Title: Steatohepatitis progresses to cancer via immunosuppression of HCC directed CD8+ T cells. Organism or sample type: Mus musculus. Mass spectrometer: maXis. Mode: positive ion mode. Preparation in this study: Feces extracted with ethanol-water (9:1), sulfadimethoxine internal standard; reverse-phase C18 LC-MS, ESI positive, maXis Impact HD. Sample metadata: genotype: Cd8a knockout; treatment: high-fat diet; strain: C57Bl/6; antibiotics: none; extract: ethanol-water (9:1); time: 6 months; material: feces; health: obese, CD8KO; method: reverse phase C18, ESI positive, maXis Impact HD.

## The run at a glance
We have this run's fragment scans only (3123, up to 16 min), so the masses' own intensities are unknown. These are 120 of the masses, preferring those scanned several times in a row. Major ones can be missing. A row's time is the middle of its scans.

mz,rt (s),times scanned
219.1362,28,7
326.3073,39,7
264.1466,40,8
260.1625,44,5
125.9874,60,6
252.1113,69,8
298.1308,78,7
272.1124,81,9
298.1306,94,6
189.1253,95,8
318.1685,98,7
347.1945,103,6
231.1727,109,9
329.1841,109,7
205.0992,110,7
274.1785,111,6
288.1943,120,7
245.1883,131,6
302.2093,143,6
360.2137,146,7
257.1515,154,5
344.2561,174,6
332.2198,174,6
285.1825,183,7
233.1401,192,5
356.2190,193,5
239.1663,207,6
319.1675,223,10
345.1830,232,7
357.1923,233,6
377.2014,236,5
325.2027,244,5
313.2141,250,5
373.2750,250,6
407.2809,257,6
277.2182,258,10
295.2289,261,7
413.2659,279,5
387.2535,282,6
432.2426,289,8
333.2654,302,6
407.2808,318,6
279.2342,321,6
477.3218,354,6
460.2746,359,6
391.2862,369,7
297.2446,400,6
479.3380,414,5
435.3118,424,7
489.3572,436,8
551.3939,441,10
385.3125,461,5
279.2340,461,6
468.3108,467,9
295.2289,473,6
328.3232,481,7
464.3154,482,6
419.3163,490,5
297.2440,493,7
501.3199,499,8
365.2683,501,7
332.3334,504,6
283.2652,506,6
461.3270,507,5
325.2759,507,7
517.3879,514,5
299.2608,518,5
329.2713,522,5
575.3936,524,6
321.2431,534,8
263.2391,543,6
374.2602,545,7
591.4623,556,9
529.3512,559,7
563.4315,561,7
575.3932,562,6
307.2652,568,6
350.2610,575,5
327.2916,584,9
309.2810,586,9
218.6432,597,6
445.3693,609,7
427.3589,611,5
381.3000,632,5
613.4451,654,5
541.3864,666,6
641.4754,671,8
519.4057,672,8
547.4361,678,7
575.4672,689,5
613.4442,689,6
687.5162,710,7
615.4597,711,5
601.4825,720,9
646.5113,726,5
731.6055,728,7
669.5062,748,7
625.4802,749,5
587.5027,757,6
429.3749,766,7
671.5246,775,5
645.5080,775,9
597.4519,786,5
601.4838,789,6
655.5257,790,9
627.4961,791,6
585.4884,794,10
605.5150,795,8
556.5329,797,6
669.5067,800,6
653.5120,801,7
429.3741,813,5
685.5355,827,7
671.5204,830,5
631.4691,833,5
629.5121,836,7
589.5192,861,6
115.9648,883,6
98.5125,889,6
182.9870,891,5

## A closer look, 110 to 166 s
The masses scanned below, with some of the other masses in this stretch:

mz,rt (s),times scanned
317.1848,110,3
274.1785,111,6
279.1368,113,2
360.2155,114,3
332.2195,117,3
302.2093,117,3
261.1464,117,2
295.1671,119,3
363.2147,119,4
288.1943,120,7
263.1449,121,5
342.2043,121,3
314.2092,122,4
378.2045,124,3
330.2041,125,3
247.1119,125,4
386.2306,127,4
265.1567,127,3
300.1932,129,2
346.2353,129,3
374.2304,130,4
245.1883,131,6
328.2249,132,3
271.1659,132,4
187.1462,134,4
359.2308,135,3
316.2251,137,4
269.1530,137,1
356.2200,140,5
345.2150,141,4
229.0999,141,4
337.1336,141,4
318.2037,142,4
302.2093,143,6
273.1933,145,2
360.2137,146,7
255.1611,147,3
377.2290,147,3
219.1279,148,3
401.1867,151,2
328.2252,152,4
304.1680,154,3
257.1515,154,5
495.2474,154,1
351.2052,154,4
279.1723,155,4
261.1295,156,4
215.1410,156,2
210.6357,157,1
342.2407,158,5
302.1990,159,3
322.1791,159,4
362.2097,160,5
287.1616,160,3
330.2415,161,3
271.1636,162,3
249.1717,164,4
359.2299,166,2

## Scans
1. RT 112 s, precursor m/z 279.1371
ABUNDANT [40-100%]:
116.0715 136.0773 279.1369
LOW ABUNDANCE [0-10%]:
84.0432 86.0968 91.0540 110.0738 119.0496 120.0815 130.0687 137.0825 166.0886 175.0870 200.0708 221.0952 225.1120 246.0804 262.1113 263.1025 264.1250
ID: [M+H]+ of C14H18N2O4; probably tyrosyl-proline, NC(Cc1ccc(O)cc1)C(=O)N1CCCC1C(=O)O or a near isomer. Class: Carboxylic acids and derivatives.
Possible structures for C14H18N2O4 [M+H]+ (probability):
- tyrosyl-proline, NC(Cc1ccc(O)cc1)C(=O)N1CCCC1C(=O)O, p=0.43
- other, p=0.57
Peak assignments:
- 279.1369: C14H19N2O4+ (precursor)
- 263.1025: C13H15N2O4+ (loss of CH4)
- 262.1113: C14H16NO4+ (loss of NH3)
- 225.1120: C12H17O4+ (loss of C2H2N2)
- 221.0952: C11H13N2O3+ (loss of C3H6O)
- 200.0708: C12H10NO2+
- 175.0870: C10H11N2O+
- 166.0886: C9H12NO2+
- 136.0773: C8H10NO+
- 120.0815: C8H10N+
- 119.0496: C8H7O+
- 116.0715: C5H10NO2+
- 91.0540: C7H7+
- 86.0968: C5H12N+

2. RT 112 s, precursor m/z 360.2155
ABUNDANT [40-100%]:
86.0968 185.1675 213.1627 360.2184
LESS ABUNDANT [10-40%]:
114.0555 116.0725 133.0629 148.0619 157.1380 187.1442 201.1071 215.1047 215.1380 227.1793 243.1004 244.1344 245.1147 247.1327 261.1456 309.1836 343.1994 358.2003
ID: Tentative composition C16H30N3O6+. A better scan would help confirm this.
Possible structures for C16H29N3O6 [M+H]+ (probability):
- Leu-Val-Glu, CC(C)CC(N)C(=O)NC(C(=O)NC(CCC(=O)O)C(=O)O)C(C)C, p=0.10
- Leu-Leu-Asp, CC(C)CC(N)C(=O)NC(CC(C)C)C(=O)NC(CC(=O)O)C(=O)O, p=0.08
- Leu-Ile-Asp, CCC(C)C(NC(=O)C(N)CC(C)C)C(=O)NC(CC(=O)O)C(=O)O, p=0.05
- Ile-Val-Glu, CCC(C)C(N)C(=O)NC(C(=O)NC(CCC(=O)O)C(=O)O)C(C)C, p=0.05
- other, p=0.72
Peak assignments:
- 360.2184: C16H30N3O6+ (precursor)
- 261.1456: C11H21N2O5+ (loss of C5H9NO)
- 245.1147: C10H17N2O5+
- 244.1344: C15H18NO2+
- 243.1004: C10H15N2O5+
- 215.1047: C9H15N2O4+
- 213.1627: C11H21N2O2+
- 187.1442: C9H19N2O2+
- 185.1675: C10H21N2O+
- 148.0619: C5H10NO4+
- 133.0629: C4H9N2O3+
- 116.0725: C5H10NO2+
- 114.0555: C5H8NO2+
- 86.0968: C5H12N+

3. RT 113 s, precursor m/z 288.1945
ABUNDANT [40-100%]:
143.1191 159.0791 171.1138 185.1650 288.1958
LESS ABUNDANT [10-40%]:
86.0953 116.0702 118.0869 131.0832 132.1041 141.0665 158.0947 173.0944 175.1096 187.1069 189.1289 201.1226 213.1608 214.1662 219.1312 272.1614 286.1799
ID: Mass differences fit C2H5NO2 to 213.1608. Low-mass fragments fit 132.1041 C6H14NO2+, 118.0869 C5H12NO2+, 116.0702 C5H10NO2+. Formula: undetermined. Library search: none.

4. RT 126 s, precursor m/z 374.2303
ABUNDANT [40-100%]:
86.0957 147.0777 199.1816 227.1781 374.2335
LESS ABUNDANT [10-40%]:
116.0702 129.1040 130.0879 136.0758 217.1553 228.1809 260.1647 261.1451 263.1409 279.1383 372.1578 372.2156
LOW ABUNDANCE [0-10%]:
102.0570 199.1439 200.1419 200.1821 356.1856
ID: C17H32N3O6+; most likely C17H31N3O6 as [M+H]+. No structure assigned.
Possible structures for C17H31N3O6 [M+H]+ (probability):
- Leu-Leu-Glu, CC(C)CC(N)C(=O)NC(CC(C)C)C(=O)NC(CCC(=O)O)C(=O)O, p=0.09
- Ile-Ile-Glu, CCC(C)C(N)C(=O)NC(C(=O)NC(CCC(=O)O)C(=O)O)C(C)CC, p=0.05
- Leu-Ile-Glu, CCC(C)C(NC(=O)C(N)CC(C)C)C(=O)NC(CCC(=O)O)C(=O)O, p=0.04
- Ile-Leu-Glu, CCC(C)C(N)C(=O)NC(CC(C)C)C(=O)NC(CCC(=O)O)C(=O)O, p=0.04
- other, p=0.78
Peak assignments:
- 374.2335: C17H32N3O6+ (precursor)
- 263.1409: C14H19N2O3+
- 261.1451: C11H21N2O5+
- 260.1647: C16H22NO2+
- 227.1781: C12H23N2O2+
- 217.1553: C10H21N2O3+
- 199.1816: C11H23N2O+
- 199.1439: C10H19N2O2+
- 147.0777: C5H11N2O3+
- 136.0758: C8H10NO+
- 130.0879: C6H12NO2+
- 129.1040: C6H13N2O+
- 116.0702: C5H10NO2+
- 102.0570: C4H8NO2+
- 86.0957: C5H12N+

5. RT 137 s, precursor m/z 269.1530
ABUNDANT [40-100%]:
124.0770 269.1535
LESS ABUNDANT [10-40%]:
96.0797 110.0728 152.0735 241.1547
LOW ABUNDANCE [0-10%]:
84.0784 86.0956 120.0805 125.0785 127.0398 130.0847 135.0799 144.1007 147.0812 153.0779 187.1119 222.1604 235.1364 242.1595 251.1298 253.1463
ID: Tentative composition C13H21N2O4+. A better scan would help confirm this.
Peak assignments:
- 269.1535: C13H21N2O4+ (precursor)
- 241.1547: C12H21N2O3+ (loss of CO)
- 147.0812: C10H11O+
- 135.0799: C9H11O+
- 127.0398: C6H7O3+
- 124.0770: C7H10NO+
- 120.0805: C8H10N+
- 86.0956: C5H12N+

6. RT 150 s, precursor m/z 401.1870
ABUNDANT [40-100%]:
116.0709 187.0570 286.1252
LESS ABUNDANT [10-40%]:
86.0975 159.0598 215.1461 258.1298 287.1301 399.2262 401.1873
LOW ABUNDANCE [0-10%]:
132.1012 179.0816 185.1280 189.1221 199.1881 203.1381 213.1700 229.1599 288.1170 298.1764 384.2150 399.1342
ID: Tentative composition C17H29N4O5S+.
Peak assignments:
- 401.1873: C17H29N4O5S+ (precursor)
- 298.1764: C14H24N3O4+
- 288.1170: C15H18N3OS+
- 286.1252: C12H20N3O3S+
- 213.1700: C13H25S+
- 203.1381: C9H19N2O3+
- 185.1280: C9H17N2O2+
- 179.0816: C9H11N2O2+
- 159.0598: C6H11N2OS+
- 116.0709: C5H10NO2+
- 86.0975: C5H12N+

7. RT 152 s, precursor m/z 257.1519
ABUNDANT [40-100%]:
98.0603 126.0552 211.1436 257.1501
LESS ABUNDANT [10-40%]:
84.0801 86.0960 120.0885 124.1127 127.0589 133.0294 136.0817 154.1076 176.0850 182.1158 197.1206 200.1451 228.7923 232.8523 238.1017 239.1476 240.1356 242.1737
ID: Tentative composition C12H21N2O4+.
Possible structures for C12H20N2O4 [M+H]+ (probability):
- 2-amino-3-(4-hexyl-3-oxo-1,2-oxazol-5-yl)propanoic acid, CCCCCCc1c(CC(N)C(=O)O)o[nH]c1=O, p=0.15
- CC(C)CC(NC(=O)C1CCC(=O)NC1)C(=O)O, p=0.04
- CCC(C)C(NC(=O)C1CCC(=O)NC1)C(=O)O, p=0.04
- other, p=0.77
Peak assignments:
- 257.1501: C12H21N2O4+ (precursor)
- 211.1436: C11H19N2O2+ (loss of CH2O2)
- 133.0294: C8H5O2+
- 126.0552: C6H8NO2+
- 124.1127: C8H14N+
- 98.0603: C5H8NO+
- 86.0960: C5H12N+
- 84.0801: C5H10N+

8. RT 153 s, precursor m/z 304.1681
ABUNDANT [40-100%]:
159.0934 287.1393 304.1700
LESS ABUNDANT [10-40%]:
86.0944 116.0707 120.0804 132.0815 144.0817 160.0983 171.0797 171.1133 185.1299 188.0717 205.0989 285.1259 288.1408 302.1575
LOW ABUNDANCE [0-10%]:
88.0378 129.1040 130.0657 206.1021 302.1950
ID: Tentatively tryptophylvaline, CC(C)C(NC(=O)C(N)Cc1c[nH]c2ccccc12)C(=O)O or a related isomer (C16H21N3O3, [M+H]+). Class: Carboxylic acids and derivatives.
Peak assignments:
- 304.1700: C16H22N3O3+ (precursor)
- 287.1393: C16H19N2O3+ (loss of NH3)
- 205.0989: C11H13N2O2+ (loss of C5H9NO)
- 188.0717: C11H10NO2+
- 185.1299: C9H17N2O2+
- 171.1133: C8H15N2O2+
- 159.0934: C10H11N2+
- 144.0817: C10H10N+
- 132.0815: C9H10N+
- 130.0657: C9H8N+
- 129.1040: C6H13N2O+
- 120.0804: C8H10N+
- 116.0707: C5H10NO2+

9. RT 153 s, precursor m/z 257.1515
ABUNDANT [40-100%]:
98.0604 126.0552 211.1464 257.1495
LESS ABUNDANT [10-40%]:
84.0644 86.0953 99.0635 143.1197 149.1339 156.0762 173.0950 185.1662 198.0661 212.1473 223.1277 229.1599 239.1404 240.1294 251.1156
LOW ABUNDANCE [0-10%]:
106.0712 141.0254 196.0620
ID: C12H21N2O4+; most likely C12H20N2O4 as [M+H]+. No structure assigned. Class: Carboxylic acids and derivatives.
Peak assignments:
- 257.1495: C12H21N2O4+ (precursor)
- 239.1404: C12H19N2O3+ (loss of H2O)
- 211.1464: C11H19N2O2+ (loss of CH2O2)
- 185.1662: C10H21N2O+ (loss of C2O3)
- 149.1339: C11H17+
- 143.1197: C7H15N2O+
- 126.0552: C6H8NO2+
- 98.0604: C5H8NO+
- 86.0953: C5H12N+

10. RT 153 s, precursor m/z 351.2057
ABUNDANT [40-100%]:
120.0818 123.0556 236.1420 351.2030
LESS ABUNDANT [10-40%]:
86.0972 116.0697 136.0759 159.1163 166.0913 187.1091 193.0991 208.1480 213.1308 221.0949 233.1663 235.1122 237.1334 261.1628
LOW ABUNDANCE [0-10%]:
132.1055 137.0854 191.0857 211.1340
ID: C17H27N4O4+; most likely C17H26N4O4 as [M+H]+. No structure assigned. Class: Carboxylic acids and derivatives. A better scan would help confirm this.
Peak assignments:
- 351.2030: C17H27N4O4+ (precursor)
- 261.1628: C15H21N2O2+ (loss of C2H6N2O2)
- 233.1663: C14H21N2O+
- 221.0949: C11H13N2O3+
- 211.1340: C12H19O3+
- 193.0991: C10H13N2O2+
- 191.0857: C15H11+
- 187.1091: C8H15N2O3+
- 159.1163: C12H15+
- 136.0759: C8H10NO+
- 123.0556: C6H7N2O+
- 120.0818: C8H10N+
- 86.0972: C5H12N+

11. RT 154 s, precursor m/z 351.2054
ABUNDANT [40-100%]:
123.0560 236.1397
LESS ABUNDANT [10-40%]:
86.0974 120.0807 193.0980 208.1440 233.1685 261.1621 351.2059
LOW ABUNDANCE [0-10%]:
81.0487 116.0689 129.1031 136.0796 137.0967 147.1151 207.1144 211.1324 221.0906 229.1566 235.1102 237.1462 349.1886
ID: Tentative composition C17H27N4O4+.
Peak assignments:
- 351.2059: C17H27N4O4+ (precursor)
- 261.1621: C15H21N2O2+ (loss of C2H6N2O2)
- 236.1397: C12H18N3O2+
- 235.1102: C12H15N2O3+
- 229.1566: C11H21N2O3+
- 208.1440: C11H18N3O+
- 207.1144: C11H15N2O2+
- 193.0980: C10H13N2O2+
- 147.1151: C6H15N2O2+
- 137.0967: C9H13O+
- 129.1031: C6H13N2O+
- 123.0560: C6H7N2O+
- 120.0807: C8H10N+
- 86.0974: C5H12N+

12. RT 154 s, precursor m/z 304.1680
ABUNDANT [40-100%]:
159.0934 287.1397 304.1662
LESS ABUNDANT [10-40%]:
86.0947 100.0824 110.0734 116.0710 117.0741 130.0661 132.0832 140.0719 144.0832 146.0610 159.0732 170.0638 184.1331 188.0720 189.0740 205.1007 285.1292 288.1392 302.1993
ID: Tentative composition C16H22N3O3+. Class: Carboxylic acids and derivatives.
Possible structures for C16H21N3O3 [M+H]+ (probability):
- tryptophylvaline, CC(C)C(NC(=O)C(N)Cc1c[nH]c2ccccc12)C(=O)O, p=0.20
- Val-trp, CC(C)C(N)C(=O)NC(Cc1c[nH]c2ccccc12)C(=O)O, p=0.09
- 2-(2-aminopentanoylamino)-3-(1H-indol-3-yl)propanoic acid, CCCC(N)C(=O)NC(Cc1c[nH]c2ccccc12)C(=O)O, p=0.06
- CCCC(NC(=O)C(N)Cc1c[nH]c2ccccc12)C(=O)O (in silico), p=0.03
- other, p=0.62
Peak assignments:
- 304.1662: C16H22N3O3+ (precursor)
- 287.1397: C16H19N2O3+ (loss of NH3)
- 188.0720: C11H10NO2+
- 184.1331: C10H18NO2+
- 159.0934: C10H11N2+
- 146.0610: C9H8NO+
- 140.0719: C7H10NO2+
- 130.0661: C9H8N+
- 116.0710: C5H10NO2+

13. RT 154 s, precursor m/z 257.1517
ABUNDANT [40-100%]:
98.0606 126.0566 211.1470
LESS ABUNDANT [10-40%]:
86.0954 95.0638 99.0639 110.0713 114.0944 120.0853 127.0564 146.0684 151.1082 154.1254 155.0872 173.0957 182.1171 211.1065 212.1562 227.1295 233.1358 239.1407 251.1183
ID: Tentative composition C12H21N2O4+. Class: Carboxylic acids and derivatives.
Peak assignments:
- 239.1407: C12H19N2O3+ (loss of H2O)
- 211.1470: C11H19N2O2+ (loss of CH2O2)
- 182.1171: C10H16NO2+ (loss of C2H5NO2)
- 151.1082: C5H15N2O3+
- 127.0564: C10H7+
- 126.0566: C6H8NO2+
- 98.0606: C5H8NO+
- 86.0954: C5H12N+

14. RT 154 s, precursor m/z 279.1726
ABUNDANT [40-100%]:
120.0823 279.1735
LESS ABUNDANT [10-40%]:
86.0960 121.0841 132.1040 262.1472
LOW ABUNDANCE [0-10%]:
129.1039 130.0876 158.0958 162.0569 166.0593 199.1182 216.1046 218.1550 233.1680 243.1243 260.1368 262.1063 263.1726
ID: Tentatively H-Phe-Leu-OH, CC(C)CC(NC(=O)C(N)Cc1ccccc1)C(=O)O or a related isomer (C15H22N2O3, [M+H]+). Class: Carboxylic acids and derivatives.
Peak assignments:
- 279.1735: C15H23N2O3+ (precursor)
- 262.1472: C15H20NO3+ (loss of NH3)
- 233.1680: C14H21N2O+ (loss of CH2O2)
- 218.1550: C14H20NO+ (loss of CH3NO2)
- 216.1046: C13H14NO2+
- 162.0569: C9H8NO2+
- 158.0958: C11H12N+
- 132.1040: C6H14NO2+
- 130.0876: C6H12NO2+
- 129.1039: C6H13N2O+
- 120.0823: C8H10N+
- 86.0960: C5H12N+

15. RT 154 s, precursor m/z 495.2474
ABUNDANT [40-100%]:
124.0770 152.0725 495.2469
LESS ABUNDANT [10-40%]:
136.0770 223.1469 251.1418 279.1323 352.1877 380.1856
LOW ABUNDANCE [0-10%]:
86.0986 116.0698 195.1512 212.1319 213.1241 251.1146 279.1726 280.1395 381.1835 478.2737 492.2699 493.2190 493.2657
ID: Low-mass fragments fit 116.0698 C5H10NO2+. Tentative formulas, best first: C23H35N4O8+, score 0.13. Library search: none.

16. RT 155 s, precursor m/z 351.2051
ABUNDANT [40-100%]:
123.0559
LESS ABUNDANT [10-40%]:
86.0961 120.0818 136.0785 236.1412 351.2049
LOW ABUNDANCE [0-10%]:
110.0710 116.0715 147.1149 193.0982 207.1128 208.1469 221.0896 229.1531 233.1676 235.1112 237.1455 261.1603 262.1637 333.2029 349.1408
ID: Tentative composition C17H27N4O4+.
Peak assignments:
- 351.2049: C17H27N4O4+ (precursor)
- 261.1603: C15H21N2O2+ (loss of C2H6N2O2)
- 236.1412: C12H18N3O2+
- 233.1676: C14H21N2O+
- 207.1128: C11H15N2O2+
- 193.0982: C10H13N2O2+
- 147.1149: C6H15N2O2+
- 123.0559: C6H7N2O+
- 120.0818: C8H10N+
- 116.0715: C5H10NO2+
- 110.0710: C5H8N3+
- 86.0961: C5H12N+

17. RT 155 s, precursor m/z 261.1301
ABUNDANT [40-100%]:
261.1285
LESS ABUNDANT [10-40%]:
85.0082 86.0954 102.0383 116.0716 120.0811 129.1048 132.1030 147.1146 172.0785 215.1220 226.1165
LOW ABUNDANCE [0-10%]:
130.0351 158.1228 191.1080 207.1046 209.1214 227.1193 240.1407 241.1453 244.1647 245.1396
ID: Tentative composition C11H21N2O3S+. A better scan would help confirm this.
Peak assignments:
- 261.1285: C11H21N2O3S+ (precursor)
- 215.1220: C10H19N2OS+ (loss of CH2O2)
- 207.1046: C9H19O3S+ (loss of C2H2N2)
- 172.0785: C8H14NOS+ (loss of C3H7NO2)
- 147.1146: C6H15N2O2+
- 132.1030: C6H14NO2+
- 120.0811: C8H10N+
- 116.0716: C5H10NO2+
- 102.0383: C4H8NS+
- 86.0954: C5H12N+

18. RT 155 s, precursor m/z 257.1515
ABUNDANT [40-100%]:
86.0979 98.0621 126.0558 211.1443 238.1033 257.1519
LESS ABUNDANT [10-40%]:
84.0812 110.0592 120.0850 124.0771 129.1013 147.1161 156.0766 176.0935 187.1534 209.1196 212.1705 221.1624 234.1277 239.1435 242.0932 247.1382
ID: Tentative composition C12H21N2O4+.

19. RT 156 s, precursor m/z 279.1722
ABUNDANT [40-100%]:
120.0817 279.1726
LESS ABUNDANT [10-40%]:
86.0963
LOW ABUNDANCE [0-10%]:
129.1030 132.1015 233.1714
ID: Tentatively H-Phe-Leu-OH, CC(C)CC(NC(=O)C(N)Cc1ccccc1)C(=O)O or a related isomer (C15H22N2O3, [M+H]+). Class: Carboxylic acids and derivatives.
Peak assignments:
- 279.1726: C15H23N2O3+ (precursor)
- 132.1015: C6H14NO2+
- 129.1030: C6H13N2O+
- 120.0817: C8H10N+
- 86.0963: C5H12N+

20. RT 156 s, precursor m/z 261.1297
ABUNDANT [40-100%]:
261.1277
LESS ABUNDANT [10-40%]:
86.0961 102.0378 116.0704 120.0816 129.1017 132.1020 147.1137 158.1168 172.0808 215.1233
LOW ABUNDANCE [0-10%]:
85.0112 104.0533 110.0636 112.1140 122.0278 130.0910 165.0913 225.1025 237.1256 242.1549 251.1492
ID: Tentative composition C11H21N2O3S+. A better scan would help confirm this.
Peak assignments:
- 261.1277: C11H21N2O3S+ (precursor)
- 215.1233: C10H19N2OS+ (loss of CH2O2)
- 172.0808: C8H14NOS+ (loss of C3H7NO2)
- 165.0913: C10H13O2+
- 147.1137: C6H15N2O2+
- 132.1020: C6H14NO2+
- 129.1017: C6H13N2O+
- 122.0278: C3H8NO2S+
- 120.0816: C8H10N+
- 116.0704: C5H10NO2+
- 112.1140: C7H14N+
- 104.0533: C4H10NS+
- 102.0378: C4H8NS+
- 86.0961: C5H12N+
- 85.0112: C4H5S+

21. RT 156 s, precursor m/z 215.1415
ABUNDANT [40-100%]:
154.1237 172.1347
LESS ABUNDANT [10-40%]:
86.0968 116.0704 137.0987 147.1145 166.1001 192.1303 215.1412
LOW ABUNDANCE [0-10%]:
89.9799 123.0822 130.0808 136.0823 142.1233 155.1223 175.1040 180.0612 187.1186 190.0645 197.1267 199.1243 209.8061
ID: C10H19N2O3+; most likely C10H18N2O3 as [M+H]+. No structure assigned. A better scan would help confirm this.
Possible structures for C10H18N2O3 [M+H]+ (probability):
- Dethiobiotin, CC1NC(=O)NC1CCCCCC(=O)O, p=0.32
- 2-[1-[(carbamoylamino)methyl]cyclohexyl]acetic acid, NC(=O)NCC1(CC(=O)O)CCCCC1, p=0.13
- other, p=0.55
Peak assignments:
- 215.1412: C10H19N2O3+ (precursor)
- 172.1347: C9H18NO2+ (loss of HNCO)
- 154.1237: C9H16NO+ (loss of CH3NO2)
- 147.1145: C6H15N2O2+ (loss of C4H4O)
- 142.1233: C8H16NO+ (loss of C2H3NO2)
- 123.0822: C8H11O+ (loss of C2H8N2O2)
- 116.0704: C5H10NO2+ (loss of C5H9NO)
- 86.0968: C5H12N+

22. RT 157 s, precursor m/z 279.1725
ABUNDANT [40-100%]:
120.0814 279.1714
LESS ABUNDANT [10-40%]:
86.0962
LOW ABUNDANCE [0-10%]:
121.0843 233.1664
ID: Tentatively H-Phe-Leu-OH, CC(C)CC(NC(=O)C(N)Cc1ccccc1)C(=O)O or a related isomer (C15H22N2O3, [M+H]+). Class: Carboxylic acids and derivatives.
Peak assignments:
- 279.1714: C15H23N2O3+ (precursor)
- 233.1664: C14H21N2O+ (loss of CH2O2)
- 120.0814: C8H10N+
- 86.0962: C5H12N+

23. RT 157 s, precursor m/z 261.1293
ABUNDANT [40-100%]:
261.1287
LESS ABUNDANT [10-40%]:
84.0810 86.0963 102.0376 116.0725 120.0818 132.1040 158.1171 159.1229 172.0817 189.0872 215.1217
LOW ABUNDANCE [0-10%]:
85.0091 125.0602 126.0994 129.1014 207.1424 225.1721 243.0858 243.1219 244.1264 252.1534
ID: C11H21N2O3S+; most likely C11H20N2O3S as [M+H]+. No structure assigned. Class: Carboxylic acids and derivatives. A better scan would help confirm this.
Peak assignments:
- 261.1287: C11H21N2O3S+ (precursor)
- 215.1217: C10H19N2OS+ (loss of CH2O2)
- 172.0817: C8H14NOS+ (loss of C3H7NO2)
- 158.1171: C8H16NO2+
- 132.1040: C6H14NO2+
- 129.1014: C6H13N2O+
- 125.0602: C7H9O2+
- 120.0818: C8H10N+
- 116.0725: C5H10NO2+
- 102.0376: C4H8NS+
- 86.0963: C5H12N+
- 84.0810: C5H10N+

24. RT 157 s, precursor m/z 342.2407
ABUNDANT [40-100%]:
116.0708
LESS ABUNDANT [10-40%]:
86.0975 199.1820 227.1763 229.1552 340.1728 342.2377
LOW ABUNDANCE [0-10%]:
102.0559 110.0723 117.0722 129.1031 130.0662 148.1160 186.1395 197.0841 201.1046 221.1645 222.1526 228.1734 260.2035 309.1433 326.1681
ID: Tentative composition C17H32N3O4+.
Possible structures for C17H31N3O4 [M+H]+ (probability):
- Ile-Ile-Pro, CCC(C)C(N)C(=O)NC(C(=O)N1CCCC1C(=O)O)C(C)CC, p=0.18
- Leu-Ile-Pro, CCC(C)C(NC(=O)C(N)CC(C)C)C(=O)N1CCCC1C(=O)O, p=0.14
- Leu-Leu-Pro, CC(C)CC(N)C(=O)NC(CC(C)C)C(=O)N1CCCC1C(=O)O, p=0.12
- Ile-Leu-Pro, CCC(C)C(N)C(=O)NC(CC(C)C)C(=O)N1CCCC1C(=O)O, p=0.12
- other, p=0.44
Peak assignments:
- 342.2377: C17H32N3O4+ (precursor)
- 229.1552: C11H21N2O3+
- 227.1763: C12H23N2O2+
- 221.1645: C13H21N2O+
- 199.1820: C11H23N2O+
- 130.0662: C9H8N+
- 129.1031: C6H13N2O+
- 116.0708: C5H10NO2+
- 110.0723: C5H8N3+
- 102.0559: C4H8NO2+
- 86.0975: C5H12N+

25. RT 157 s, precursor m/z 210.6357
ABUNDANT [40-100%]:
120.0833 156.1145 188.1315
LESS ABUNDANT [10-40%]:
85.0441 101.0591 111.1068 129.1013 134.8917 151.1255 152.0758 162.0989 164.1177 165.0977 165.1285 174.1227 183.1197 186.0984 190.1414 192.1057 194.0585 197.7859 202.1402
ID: Formula: undetermined. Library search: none.

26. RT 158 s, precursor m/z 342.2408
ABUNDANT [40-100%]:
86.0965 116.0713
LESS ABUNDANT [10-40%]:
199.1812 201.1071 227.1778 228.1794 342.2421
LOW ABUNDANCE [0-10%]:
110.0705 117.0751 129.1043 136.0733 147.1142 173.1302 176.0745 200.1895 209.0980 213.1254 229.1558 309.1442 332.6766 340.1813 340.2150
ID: Tentative composition C17H32N3O4+.
Possible structures for C17H31N3O4 [M+H]+ (probability):
- Ile-Ile-Pro, CCC(C)C(N)C(=O)NC(C(=O)N1CCCC1C(=O)O)C(C)CC, p=0.18
- Leu-Ile-Pro, CCC(C)C(NC(=O)C(N)CC(C)C)C(=O)N1CCCC1C(=O)O, p=0.15
- Ile-Leu-Pro, CCC(C)C(N)C(=O)NC(CC(C)C)C(=O)N1CCCC1C(=O)O, p=0.14
- Leu-Leu-Pro, CC(C)CC(N)C(=O)NC(CC(C)C)C(=O)N1CCCC1C(=O)O, p=0.13
- other, p=0.40
Peak assignments:
- 342.2421: C17H32N3O4+ (precursor)
- 229.1558: C11H21N2O3+
- 227.1778: C12H23N2O2+
- 213.1254: C10H17N2O3+
- 199.1812: C11H23N2O+
- 173.1302: C8H17N2O2+
- 147.1142: C6H15N2O2+
- 136.0733: C3H10N3O3+
- 129.1043: C6H13N2O+
- 116.0713: C5H10NO2+
- 110.0705: C5H8N3+
- 86.0965: C5H12N+

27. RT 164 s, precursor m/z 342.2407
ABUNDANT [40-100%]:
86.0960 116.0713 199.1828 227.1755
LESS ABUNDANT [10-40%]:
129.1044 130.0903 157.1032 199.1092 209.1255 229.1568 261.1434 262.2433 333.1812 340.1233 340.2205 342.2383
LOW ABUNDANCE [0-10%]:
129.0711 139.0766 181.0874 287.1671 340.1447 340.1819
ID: C17H32N3O4+; most likely C17H31N3O4 as [M+H]+. No structure assigned. A better scan would help confirm this.
Possible structures for C17H31N3O4 [M+H]+ (probability):
- diprotin A, CCC(C)C(N)C(=O)N1CCCC1C(=O)NC(C(=O)O)C(C)CC, p=0.28
- Leu-Pro-Ile, CCC(C)C(NC(=O)C1CCCN1C(=O)C(N)CC(C)C)C(=O)O, p=0.06
- Ile-Pro-Leu, CCC(C)C(N)C(=O)N1CCCC1C(=O)NC(CC(C)C)C(=O)O, p=0.03
- Ile-Ile-Pro, CCC(C)C(N)C(=O)NC(C(=O)N1CCCC1C(=O)O)C(C)CC, p=0.03
- other, p=0.60
Peak assignments:
- 342.2383: C17H32N3O4+ (precursor)
- 229.1568: C11H21N2O3+
- 227.1755: C12H23N2O2+
- 199.1828: C11H23N2O+
- 199.1092: C9H15N2O3+
- 181.0874: C10H13O3+
- 157.1032: C12H13+
- 139.0766: C8H11O2+
- 129.1044: C6H13N2O+
- 129.0711: C10H9+
- 116.0713: C5H10NO2+
- 86.0960: C5H12N+

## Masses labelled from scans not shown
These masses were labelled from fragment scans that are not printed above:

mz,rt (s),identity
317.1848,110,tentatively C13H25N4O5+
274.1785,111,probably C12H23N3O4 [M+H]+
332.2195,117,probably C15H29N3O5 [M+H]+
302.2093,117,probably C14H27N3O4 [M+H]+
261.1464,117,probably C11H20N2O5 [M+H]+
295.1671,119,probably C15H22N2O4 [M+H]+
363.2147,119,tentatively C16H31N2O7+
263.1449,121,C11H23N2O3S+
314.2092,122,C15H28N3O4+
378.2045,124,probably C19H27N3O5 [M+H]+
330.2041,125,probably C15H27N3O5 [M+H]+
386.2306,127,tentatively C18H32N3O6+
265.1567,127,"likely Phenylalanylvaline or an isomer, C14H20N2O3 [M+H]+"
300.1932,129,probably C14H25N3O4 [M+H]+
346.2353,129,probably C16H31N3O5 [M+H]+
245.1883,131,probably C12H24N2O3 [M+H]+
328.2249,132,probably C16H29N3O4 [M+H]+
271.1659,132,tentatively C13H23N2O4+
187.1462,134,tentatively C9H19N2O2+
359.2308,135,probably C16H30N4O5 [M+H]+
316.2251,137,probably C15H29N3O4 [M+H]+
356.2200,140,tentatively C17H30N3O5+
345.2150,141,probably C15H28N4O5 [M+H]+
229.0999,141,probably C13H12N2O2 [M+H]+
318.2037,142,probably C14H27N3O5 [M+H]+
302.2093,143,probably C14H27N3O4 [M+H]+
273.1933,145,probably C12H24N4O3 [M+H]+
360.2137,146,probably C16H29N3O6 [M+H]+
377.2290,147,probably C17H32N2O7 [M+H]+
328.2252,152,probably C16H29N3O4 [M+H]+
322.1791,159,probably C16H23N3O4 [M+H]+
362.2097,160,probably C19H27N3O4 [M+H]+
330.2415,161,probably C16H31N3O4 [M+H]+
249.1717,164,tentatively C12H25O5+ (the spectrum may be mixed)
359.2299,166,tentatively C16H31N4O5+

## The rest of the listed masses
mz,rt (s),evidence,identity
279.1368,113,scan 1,"likely tyrosyl-proline or an isomer, C14H18N2O4 [M+H]+"
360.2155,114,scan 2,tentatively C16H30N3O6+
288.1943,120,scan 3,no label
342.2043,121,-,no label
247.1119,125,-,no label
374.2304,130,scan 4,probably C17H31N3O6 [M+H]+
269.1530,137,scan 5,tentatively C13H21N2O4+
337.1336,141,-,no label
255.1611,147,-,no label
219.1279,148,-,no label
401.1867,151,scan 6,tentatively C17H29N4O5S+
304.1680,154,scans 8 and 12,"tentatively tryptophylvaline or an isomer, C16H21N3O3 [M+H]+"
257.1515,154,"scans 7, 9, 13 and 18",probably C12H20N2O4 [M+H]+
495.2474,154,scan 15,no label
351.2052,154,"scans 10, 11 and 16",probably C17H26N4O4 [M+H]+
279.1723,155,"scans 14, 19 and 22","tentatively H-Phe-Leu-OH or an isomer, C15H22N2O3 [M+H]+"
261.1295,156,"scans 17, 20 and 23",probably C11H20N2O3S [M+H]+
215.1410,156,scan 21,probably C10H18N2O3 [M+H]+
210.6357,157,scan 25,no label
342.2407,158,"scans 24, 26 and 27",probably C17H31N3O4 [M+H]+
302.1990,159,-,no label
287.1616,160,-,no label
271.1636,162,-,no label